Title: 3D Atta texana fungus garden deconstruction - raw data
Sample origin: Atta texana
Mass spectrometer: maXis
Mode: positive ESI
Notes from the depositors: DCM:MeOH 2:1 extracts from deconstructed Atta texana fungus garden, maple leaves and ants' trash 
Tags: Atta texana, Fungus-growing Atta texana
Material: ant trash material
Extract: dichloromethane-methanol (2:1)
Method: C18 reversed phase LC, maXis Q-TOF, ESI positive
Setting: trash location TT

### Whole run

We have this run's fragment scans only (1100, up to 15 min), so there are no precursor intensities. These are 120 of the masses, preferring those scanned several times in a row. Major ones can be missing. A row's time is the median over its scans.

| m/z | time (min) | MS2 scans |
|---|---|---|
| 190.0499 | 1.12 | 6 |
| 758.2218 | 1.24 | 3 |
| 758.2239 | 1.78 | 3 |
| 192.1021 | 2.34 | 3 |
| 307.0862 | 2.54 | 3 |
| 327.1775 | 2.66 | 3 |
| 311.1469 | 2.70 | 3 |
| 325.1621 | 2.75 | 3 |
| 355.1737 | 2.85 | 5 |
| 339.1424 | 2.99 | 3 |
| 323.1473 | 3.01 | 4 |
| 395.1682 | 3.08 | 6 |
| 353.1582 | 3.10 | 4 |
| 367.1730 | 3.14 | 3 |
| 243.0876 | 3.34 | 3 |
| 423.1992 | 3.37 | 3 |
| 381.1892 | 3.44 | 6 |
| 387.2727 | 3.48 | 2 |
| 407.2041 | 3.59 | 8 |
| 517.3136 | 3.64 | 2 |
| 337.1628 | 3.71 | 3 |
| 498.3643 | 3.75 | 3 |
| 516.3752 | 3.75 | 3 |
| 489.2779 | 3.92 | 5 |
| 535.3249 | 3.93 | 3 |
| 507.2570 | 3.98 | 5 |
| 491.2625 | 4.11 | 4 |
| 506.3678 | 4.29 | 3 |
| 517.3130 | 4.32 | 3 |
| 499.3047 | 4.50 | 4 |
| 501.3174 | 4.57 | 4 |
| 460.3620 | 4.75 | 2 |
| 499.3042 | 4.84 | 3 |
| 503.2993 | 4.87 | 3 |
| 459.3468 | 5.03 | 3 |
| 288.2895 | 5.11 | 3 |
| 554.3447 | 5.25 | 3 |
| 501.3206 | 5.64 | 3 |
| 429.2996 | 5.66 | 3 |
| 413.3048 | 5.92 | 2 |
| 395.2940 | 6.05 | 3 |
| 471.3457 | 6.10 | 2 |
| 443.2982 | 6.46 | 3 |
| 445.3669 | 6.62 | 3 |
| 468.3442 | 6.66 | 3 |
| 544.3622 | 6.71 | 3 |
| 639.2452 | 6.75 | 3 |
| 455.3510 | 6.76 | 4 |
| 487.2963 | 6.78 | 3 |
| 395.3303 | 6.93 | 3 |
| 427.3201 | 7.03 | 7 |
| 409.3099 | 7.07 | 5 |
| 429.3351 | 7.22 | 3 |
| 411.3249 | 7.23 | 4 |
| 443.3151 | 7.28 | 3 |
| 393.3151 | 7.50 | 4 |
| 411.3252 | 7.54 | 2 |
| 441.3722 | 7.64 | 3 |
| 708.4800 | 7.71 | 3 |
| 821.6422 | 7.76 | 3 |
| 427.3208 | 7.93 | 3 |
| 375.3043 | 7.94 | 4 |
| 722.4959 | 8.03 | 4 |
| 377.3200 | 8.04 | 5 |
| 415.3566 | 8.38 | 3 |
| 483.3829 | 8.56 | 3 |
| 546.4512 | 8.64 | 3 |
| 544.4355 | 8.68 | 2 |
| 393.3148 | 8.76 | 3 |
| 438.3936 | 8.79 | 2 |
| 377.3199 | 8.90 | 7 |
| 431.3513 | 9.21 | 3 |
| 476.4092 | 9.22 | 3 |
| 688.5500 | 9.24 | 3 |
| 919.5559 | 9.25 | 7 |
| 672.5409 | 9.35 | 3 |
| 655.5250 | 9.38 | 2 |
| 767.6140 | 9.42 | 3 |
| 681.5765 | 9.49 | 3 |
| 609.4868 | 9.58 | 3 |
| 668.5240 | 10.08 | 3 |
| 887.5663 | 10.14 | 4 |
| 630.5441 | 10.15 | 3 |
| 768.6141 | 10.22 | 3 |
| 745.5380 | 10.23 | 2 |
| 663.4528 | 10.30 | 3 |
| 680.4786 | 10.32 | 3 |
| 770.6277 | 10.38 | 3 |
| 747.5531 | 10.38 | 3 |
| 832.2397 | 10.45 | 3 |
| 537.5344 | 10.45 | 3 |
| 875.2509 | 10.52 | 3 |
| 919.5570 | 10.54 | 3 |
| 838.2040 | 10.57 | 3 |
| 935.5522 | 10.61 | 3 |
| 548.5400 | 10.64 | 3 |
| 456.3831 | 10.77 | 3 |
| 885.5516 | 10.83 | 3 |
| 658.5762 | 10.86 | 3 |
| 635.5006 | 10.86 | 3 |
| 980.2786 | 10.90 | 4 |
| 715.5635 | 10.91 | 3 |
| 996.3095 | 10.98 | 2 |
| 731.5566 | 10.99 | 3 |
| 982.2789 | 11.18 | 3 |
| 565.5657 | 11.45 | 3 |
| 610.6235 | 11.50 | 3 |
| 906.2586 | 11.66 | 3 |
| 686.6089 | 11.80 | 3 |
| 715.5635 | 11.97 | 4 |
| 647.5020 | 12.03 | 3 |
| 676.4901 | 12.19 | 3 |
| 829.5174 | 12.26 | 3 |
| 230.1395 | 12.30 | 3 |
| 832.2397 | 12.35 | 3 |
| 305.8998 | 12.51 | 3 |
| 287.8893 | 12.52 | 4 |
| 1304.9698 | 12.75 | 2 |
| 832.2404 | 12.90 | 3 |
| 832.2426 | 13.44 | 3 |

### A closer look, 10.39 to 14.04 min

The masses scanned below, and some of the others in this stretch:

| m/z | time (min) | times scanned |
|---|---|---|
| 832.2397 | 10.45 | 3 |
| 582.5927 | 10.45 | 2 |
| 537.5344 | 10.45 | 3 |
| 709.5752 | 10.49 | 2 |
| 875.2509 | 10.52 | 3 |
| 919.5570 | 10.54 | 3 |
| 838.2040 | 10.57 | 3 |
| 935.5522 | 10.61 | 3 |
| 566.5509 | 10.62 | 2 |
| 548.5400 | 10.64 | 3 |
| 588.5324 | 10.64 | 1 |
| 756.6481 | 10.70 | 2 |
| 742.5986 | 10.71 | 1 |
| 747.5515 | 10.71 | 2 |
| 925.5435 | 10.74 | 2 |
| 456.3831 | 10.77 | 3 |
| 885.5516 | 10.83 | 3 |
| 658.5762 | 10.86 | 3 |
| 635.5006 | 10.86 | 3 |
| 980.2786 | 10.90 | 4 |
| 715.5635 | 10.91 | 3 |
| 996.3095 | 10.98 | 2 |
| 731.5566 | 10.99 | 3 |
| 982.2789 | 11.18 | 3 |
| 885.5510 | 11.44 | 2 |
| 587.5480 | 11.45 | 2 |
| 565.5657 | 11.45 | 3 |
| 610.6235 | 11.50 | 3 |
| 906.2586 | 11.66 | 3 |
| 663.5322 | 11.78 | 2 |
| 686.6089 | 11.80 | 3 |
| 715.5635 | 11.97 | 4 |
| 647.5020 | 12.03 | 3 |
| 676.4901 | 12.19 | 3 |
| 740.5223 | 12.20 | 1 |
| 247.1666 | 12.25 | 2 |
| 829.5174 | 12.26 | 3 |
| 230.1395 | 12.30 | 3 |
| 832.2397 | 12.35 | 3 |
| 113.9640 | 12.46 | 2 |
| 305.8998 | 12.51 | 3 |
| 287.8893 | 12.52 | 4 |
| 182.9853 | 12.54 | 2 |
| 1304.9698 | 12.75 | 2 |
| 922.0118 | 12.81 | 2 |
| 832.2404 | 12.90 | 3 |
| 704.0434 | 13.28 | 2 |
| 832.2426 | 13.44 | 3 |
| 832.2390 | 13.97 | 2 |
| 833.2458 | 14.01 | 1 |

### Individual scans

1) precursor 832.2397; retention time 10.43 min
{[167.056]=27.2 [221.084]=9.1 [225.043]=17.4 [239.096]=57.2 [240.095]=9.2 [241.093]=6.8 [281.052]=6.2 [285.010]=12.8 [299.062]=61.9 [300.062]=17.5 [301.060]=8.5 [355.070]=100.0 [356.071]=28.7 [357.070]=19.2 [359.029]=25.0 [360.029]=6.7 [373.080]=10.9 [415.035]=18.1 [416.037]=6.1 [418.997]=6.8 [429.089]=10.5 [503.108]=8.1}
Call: Reads as siloxane background ion.

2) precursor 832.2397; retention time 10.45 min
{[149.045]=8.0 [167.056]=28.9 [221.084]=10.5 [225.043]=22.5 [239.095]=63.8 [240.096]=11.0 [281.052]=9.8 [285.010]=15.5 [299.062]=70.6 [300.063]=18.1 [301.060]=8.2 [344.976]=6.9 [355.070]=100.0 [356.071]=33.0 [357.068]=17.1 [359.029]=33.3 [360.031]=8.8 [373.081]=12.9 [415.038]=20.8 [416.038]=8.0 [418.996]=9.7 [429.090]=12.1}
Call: Reads as siloxane background ion.

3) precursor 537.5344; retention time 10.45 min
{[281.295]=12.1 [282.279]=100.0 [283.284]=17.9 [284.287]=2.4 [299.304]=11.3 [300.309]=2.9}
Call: Tentatively N-[2-(hexadecanoylamino)ethyl]hexadecanamide, CCCCCCCCCCCCCCCC(=O)NCCNC(=O)CCCCCCCCCCCCCCC or a related isomer (C34H68N2O2, [M+H]+).
Peak formulas, by exact mass: 281.295 C18H37N2+; 282.279 C18H36NO+; 299.304 C18H39N2O+

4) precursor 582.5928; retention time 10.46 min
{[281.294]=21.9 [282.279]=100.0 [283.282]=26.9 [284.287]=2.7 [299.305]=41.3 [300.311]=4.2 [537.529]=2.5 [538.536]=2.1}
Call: [M+NH4]+ of C36H72N2O2; probably N-[2-(hexadecanoylamino)ethyl]octadecanamide, CCCCCCCCCCCCCCCCCC(=O)NCCNC(=O)CCCCCCCCCCCCCCC or a near isomer.
Peak formulas, by exact mass: 281.294 C18H37N2+; 282.279 C18H36NO+; 299.305 C18H39N2O+

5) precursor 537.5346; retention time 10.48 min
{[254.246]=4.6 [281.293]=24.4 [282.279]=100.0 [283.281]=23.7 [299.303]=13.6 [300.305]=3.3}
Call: Tentatively N-[2-(hexadecanoylamino)ethyl]hexadecanamide, CCCCCCCCCCCCCCCC(=O)NCCNC(=O)CCCCCCCCCCCCCCC or a related isomer (C34H68N2O2, [M+H]+). Likely class: Fatty Acyls. This scan alone may not settle the call.
Peak formulas, by exact mass: 281.293 C18H37N2+; 282.279 C18H36NO+

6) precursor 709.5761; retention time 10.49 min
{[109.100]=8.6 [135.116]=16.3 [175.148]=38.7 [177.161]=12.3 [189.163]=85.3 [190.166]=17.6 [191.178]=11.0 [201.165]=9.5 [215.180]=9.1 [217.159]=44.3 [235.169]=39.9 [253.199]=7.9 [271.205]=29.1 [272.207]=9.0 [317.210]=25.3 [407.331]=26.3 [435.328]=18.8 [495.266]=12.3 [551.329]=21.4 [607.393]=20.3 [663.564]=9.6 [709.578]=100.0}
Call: Likely formula C46H76O5 ([M+H]+, ion C46H77O5+).
Peak formulas, by exact mass: 109.100 C8H13+; 135.116 C10H15+; 175.148 C13H19+; 189.163 C14H21+; 201.165 C15H21+; 215.180 C16H23+; 217.159 C15H21O+; 235.169 C15H23O2+; 271.205 C19H27O+; 317.210 C20H29O3+; 407.331 C29H43O+; 709.578 precursor
Structure candidates for C46H76O5 [M+H]+, most likely first: 0.21 CCCCCCCCCCCCCCCC(=O)OC1CCC2(C)C(CCC3(C)C2C(=O)C=C2C4CC(C)(C(=O)O)CCC4(C)CCC23C)C1(C)C; 0.03 CCCCCCCCCCCCCCCC(=O)OC1CCC2(C)C(CCC3(C)C2C(=O)C=C2C4CC(C)(C)CCC4(C(=O)O)CCC23C)C1(C)C (in silico); 0.76 not listed

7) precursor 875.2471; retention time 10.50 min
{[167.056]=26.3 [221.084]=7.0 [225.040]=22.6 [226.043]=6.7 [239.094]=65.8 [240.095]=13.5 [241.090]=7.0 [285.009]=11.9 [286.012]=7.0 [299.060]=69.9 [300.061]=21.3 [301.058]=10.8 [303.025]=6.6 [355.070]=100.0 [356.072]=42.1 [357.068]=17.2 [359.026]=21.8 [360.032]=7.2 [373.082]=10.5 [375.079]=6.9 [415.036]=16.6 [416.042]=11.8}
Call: Reads as siloxane background ion.

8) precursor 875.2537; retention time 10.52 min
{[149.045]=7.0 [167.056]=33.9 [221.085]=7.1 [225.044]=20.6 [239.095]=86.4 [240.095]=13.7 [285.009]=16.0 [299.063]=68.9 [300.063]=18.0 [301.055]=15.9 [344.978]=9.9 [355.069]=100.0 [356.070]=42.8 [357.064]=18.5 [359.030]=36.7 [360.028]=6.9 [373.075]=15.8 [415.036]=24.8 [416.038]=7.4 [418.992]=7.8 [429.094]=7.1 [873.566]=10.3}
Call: Reads as siloxane background ion.

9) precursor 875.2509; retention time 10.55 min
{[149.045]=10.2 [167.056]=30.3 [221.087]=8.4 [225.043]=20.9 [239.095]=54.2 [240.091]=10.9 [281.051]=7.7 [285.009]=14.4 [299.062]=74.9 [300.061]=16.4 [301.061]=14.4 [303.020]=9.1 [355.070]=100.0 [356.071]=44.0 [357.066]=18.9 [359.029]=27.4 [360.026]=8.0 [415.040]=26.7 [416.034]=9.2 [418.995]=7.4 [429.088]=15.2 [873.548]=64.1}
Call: Reads as siloxane background ion.

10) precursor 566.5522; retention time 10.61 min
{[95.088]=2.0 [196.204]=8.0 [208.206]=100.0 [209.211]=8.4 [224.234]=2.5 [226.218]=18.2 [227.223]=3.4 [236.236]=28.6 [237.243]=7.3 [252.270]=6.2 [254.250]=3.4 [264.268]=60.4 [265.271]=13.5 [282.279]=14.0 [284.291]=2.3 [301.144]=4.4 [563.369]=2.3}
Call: Lipid: Cer 36:1;O2 (C36H71NO3, [M+H]+).
Peak formulas, by exact mass: 208.206 C14H26N+; 236.236 C16H30N+; 264.268 C18H34N+; 282.279 C18H36NO+

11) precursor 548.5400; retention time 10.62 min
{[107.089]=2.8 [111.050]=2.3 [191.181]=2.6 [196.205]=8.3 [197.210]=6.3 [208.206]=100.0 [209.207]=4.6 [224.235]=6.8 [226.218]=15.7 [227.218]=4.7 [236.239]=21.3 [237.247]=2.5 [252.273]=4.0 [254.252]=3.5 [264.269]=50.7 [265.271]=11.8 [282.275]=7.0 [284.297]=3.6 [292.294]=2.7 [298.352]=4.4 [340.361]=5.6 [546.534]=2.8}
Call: Comes out with scan 10, and the two masses fit one molecule, C36H71NO3, as [M+H]+ there and [M+H-H2O]+ here. Lipid: Cer 36:1;O2 (C36H71NO3, [M+H-H2O]+). Only the total of carbons and double bonds is known.
Peak formulas, by exact mass: 196.205 C13H26N+; 208.206 C14H26N+; 264.269 C18H34N+

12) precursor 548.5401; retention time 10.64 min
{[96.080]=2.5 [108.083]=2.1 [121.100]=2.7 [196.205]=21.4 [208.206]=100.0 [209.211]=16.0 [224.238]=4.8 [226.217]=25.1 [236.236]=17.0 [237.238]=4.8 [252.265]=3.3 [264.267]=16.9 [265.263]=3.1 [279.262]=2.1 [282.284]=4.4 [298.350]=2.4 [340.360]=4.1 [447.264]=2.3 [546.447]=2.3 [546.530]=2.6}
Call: Elutes with scan 10, and together they fit one molecule, C36H71NO3, as [M+H]+ there and [M+H-H2O]+ here. Tentatively the lipid Cer 36:1;O2 (C36H71NO3, [M+H-H2O]+). Another ion of the same compound would help confirm this.
Peak formulas, by exact mass: 208.206 C14H26N+; 224.238 C15H30N+; 226.217 C14H28NO+; 236.236 C16H30N+; 264.267 C18H34N+

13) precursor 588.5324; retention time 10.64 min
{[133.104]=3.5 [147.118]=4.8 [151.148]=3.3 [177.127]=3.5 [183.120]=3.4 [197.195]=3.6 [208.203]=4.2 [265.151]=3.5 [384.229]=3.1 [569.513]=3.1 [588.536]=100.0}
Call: Elutes with scan 10, and the two masses fit one molecule, C36H71NO3, as [M+H]+ there and [M+Na]+ here. So this ion is probably C36H71NNaO3+.

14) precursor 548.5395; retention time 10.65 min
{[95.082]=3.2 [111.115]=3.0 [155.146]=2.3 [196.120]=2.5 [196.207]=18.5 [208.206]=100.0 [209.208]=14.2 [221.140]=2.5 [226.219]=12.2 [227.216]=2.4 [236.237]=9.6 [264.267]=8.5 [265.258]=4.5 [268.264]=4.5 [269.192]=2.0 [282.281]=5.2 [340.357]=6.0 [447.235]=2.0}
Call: Comes out with scan 10, and the two masses fit one molecule, C36H71NO3, as [M+H]+ there and [M+H-H2O]+ here. Tentatively the lipid Cer 36:1;O2 (C36H71NO3, [M+H-H2O]+). Another ion of the same compound would help confirm this.
Peak formulas, by exact mass: 208.206 C14H26N+; 236.237 C16H30N+; 268.264 C17H34NO+; 340.357 C22H46NO+

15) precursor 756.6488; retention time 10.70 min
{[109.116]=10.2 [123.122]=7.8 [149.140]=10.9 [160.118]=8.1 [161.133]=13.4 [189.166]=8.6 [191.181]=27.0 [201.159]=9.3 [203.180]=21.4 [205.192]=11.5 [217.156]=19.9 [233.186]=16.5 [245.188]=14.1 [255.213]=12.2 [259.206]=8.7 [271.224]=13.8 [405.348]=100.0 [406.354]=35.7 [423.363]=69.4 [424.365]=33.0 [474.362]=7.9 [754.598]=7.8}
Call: Ion formula probably C48H86NO5+. This scan alone may not settle the call.

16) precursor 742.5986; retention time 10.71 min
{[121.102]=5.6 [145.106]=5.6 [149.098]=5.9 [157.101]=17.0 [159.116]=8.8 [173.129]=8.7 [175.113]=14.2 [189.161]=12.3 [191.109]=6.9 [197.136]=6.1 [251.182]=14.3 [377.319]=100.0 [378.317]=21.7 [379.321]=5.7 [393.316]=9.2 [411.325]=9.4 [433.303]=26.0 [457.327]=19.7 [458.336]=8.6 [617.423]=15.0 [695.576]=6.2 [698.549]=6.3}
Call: By mass alone: 159.116 C12H15+, 157.101 C12H13+.

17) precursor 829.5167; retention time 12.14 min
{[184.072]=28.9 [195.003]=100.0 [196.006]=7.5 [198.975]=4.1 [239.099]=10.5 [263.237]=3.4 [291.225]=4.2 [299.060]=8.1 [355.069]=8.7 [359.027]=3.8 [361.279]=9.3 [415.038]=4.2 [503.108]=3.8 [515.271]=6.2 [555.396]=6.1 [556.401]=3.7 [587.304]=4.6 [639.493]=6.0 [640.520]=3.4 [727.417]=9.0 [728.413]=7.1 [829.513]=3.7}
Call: Ion formula probably C42H79NaO12P+.
Peak formulas, by exact mass: 195.003 C3H9NaO6P+; 727.417 C36H65NaO11P+; 829.513 precursor

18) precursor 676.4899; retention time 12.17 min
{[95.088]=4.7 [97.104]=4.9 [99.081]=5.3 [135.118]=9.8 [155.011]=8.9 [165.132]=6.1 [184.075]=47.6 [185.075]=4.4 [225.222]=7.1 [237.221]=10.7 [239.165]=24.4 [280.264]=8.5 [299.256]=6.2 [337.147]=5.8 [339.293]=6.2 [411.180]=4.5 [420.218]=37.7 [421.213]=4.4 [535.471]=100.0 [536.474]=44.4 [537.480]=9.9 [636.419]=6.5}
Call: Composition C36H71NO8P+; not identified further. Likely class: Glycerophospholipids.
Peak formulas, by exact mass: 99.081 C6H11O+; 135.118 C10H15+; 155.011 C3H8O5P+; 237.221 C16H29O+; 239.165 C14H23O3+; 280.264 C18H34NO+; 535.471 C34H63O4+

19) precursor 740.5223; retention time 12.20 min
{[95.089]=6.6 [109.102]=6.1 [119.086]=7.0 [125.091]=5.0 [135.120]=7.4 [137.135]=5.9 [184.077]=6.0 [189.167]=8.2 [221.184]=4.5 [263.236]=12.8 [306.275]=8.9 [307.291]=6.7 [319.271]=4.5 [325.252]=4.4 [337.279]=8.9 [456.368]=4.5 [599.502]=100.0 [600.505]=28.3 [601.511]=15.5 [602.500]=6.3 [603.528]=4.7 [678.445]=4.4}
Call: Composition C41H75NO8P+; not identified further.
Peak formulas, by exact mass: 263.236 C18H31O+; 325.252 C23H33O+; 456.368 C26H50NO5+; 599.502 C39H67O4+

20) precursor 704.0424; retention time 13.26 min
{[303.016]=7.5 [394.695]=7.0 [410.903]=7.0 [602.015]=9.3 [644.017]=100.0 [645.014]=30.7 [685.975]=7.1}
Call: Level 4: C19H21ClF3N3O20 | [M+H]+.
Peak formulas, by exact mass: 644.017 C17H19ClF2N2O20+•; 645.014 C16H18ClF2N3O20+•

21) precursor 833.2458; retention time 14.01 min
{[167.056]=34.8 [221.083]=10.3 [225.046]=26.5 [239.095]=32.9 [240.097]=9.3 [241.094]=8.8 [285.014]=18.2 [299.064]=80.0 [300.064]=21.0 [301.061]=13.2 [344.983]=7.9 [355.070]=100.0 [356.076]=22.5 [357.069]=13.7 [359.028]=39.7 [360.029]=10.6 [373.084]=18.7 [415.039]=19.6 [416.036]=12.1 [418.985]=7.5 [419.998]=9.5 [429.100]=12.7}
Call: Reads as siloxane background ion.

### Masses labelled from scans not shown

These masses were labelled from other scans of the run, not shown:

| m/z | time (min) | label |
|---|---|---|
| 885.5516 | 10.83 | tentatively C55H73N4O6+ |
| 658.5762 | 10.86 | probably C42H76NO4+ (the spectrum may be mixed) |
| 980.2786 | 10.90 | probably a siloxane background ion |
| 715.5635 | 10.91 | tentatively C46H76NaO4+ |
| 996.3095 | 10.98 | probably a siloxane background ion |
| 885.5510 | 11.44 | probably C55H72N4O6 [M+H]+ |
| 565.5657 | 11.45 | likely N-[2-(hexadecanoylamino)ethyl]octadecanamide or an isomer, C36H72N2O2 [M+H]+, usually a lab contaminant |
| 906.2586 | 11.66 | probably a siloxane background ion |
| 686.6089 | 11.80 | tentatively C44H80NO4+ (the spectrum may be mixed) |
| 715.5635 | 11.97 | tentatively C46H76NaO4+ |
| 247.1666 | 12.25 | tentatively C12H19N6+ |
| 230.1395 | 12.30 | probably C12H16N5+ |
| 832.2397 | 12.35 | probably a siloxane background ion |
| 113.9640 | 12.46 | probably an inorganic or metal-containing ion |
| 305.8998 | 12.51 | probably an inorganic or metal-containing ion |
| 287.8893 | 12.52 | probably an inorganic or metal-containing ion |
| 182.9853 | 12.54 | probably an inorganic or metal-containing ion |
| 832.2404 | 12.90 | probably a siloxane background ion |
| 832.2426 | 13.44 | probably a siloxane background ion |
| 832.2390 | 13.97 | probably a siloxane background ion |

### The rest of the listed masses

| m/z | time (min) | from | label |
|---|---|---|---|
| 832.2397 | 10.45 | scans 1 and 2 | probably a siloxane background ion |
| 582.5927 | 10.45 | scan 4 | likely N-[2-(hexadecanoylamino)ethyl]octadecanamide or an isomer, C36H72N2O2 [M+NH4]+, usually a lab contaminant |
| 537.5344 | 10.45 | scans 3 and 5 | tentatively N-[2-(hexadecanoylamino)ethyl]hexadecanamide or an isomer, C34H68N2O2 [M+H]+, usually a lab contaminant |
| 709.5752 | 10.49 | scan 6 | probably C46H76O5 [M+H]+ |
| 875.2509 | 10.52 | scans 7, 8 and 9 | probably a siloxane background ion |
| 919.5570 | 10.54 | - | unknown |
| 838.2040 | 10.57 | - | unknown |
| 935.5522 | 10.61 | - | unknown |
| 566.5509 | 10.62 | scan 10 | Cer 36:1;O2, C36H71NO3 [M+H]+ |
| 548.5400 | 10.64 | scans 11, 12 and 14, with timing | probably [M+H-H2O]+ of the molecule that gives 566.5509 (Cer 36:1;O2) |
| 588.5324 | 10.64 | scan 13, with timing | probably [M+Na]+ of the molecule that gives 566.5509 (Cer 36:1;O2) |
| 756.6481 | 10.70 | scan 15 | tentatively C48H86NO5+ |
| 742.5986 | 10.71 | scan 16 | unknown |
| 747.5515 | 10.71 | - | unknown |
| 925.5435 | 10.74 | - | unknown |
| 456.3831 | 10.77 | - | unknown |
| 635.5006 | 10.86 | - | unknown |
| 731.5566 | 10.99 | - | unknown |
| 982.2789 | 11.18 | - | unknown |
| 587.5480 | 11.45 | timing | probably [M+Na]+ of the molecule that gives 565.5657 (likely N-[2-(hexadecanoylamino)ethyl]octadecanamide or an isomer), usually a lab contaminant |
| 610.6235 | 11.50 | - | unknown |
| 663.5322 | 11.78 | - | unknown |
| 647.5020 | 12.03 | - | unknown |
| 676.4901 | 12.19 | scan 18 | C36H71NO8P+ |
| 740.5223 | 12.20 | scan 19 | C41H75NO8P+ |
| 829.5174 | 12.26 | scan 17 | tentatively C42H79NaO12P+ |
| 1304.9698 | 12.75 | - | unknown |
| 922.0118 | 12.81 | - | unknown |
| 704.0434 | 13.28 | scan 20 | probably C19H21ClF3N3O20 [M+H]+ |
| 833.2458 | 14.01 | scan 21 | probably a siloxane background ion |

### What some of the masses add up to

- At 10.62 min, 3 masses probably come from one molecule, Cer 36:1;O2 (C36H71NO3): 566.5509 [M+H]+, 588.5324 [M+Na]+ and 548.5400 [M+H-H2O]+.
- At 11.45 min, 2 masses probably come from one molecule, likely N-[2-(hexadecanoylamino)ethyl]octadecanamide or an isomer (C36H72N2O2), usually a lab contaminant: 565.5657 [M+H]+ and 587.5480 [M+Na]+.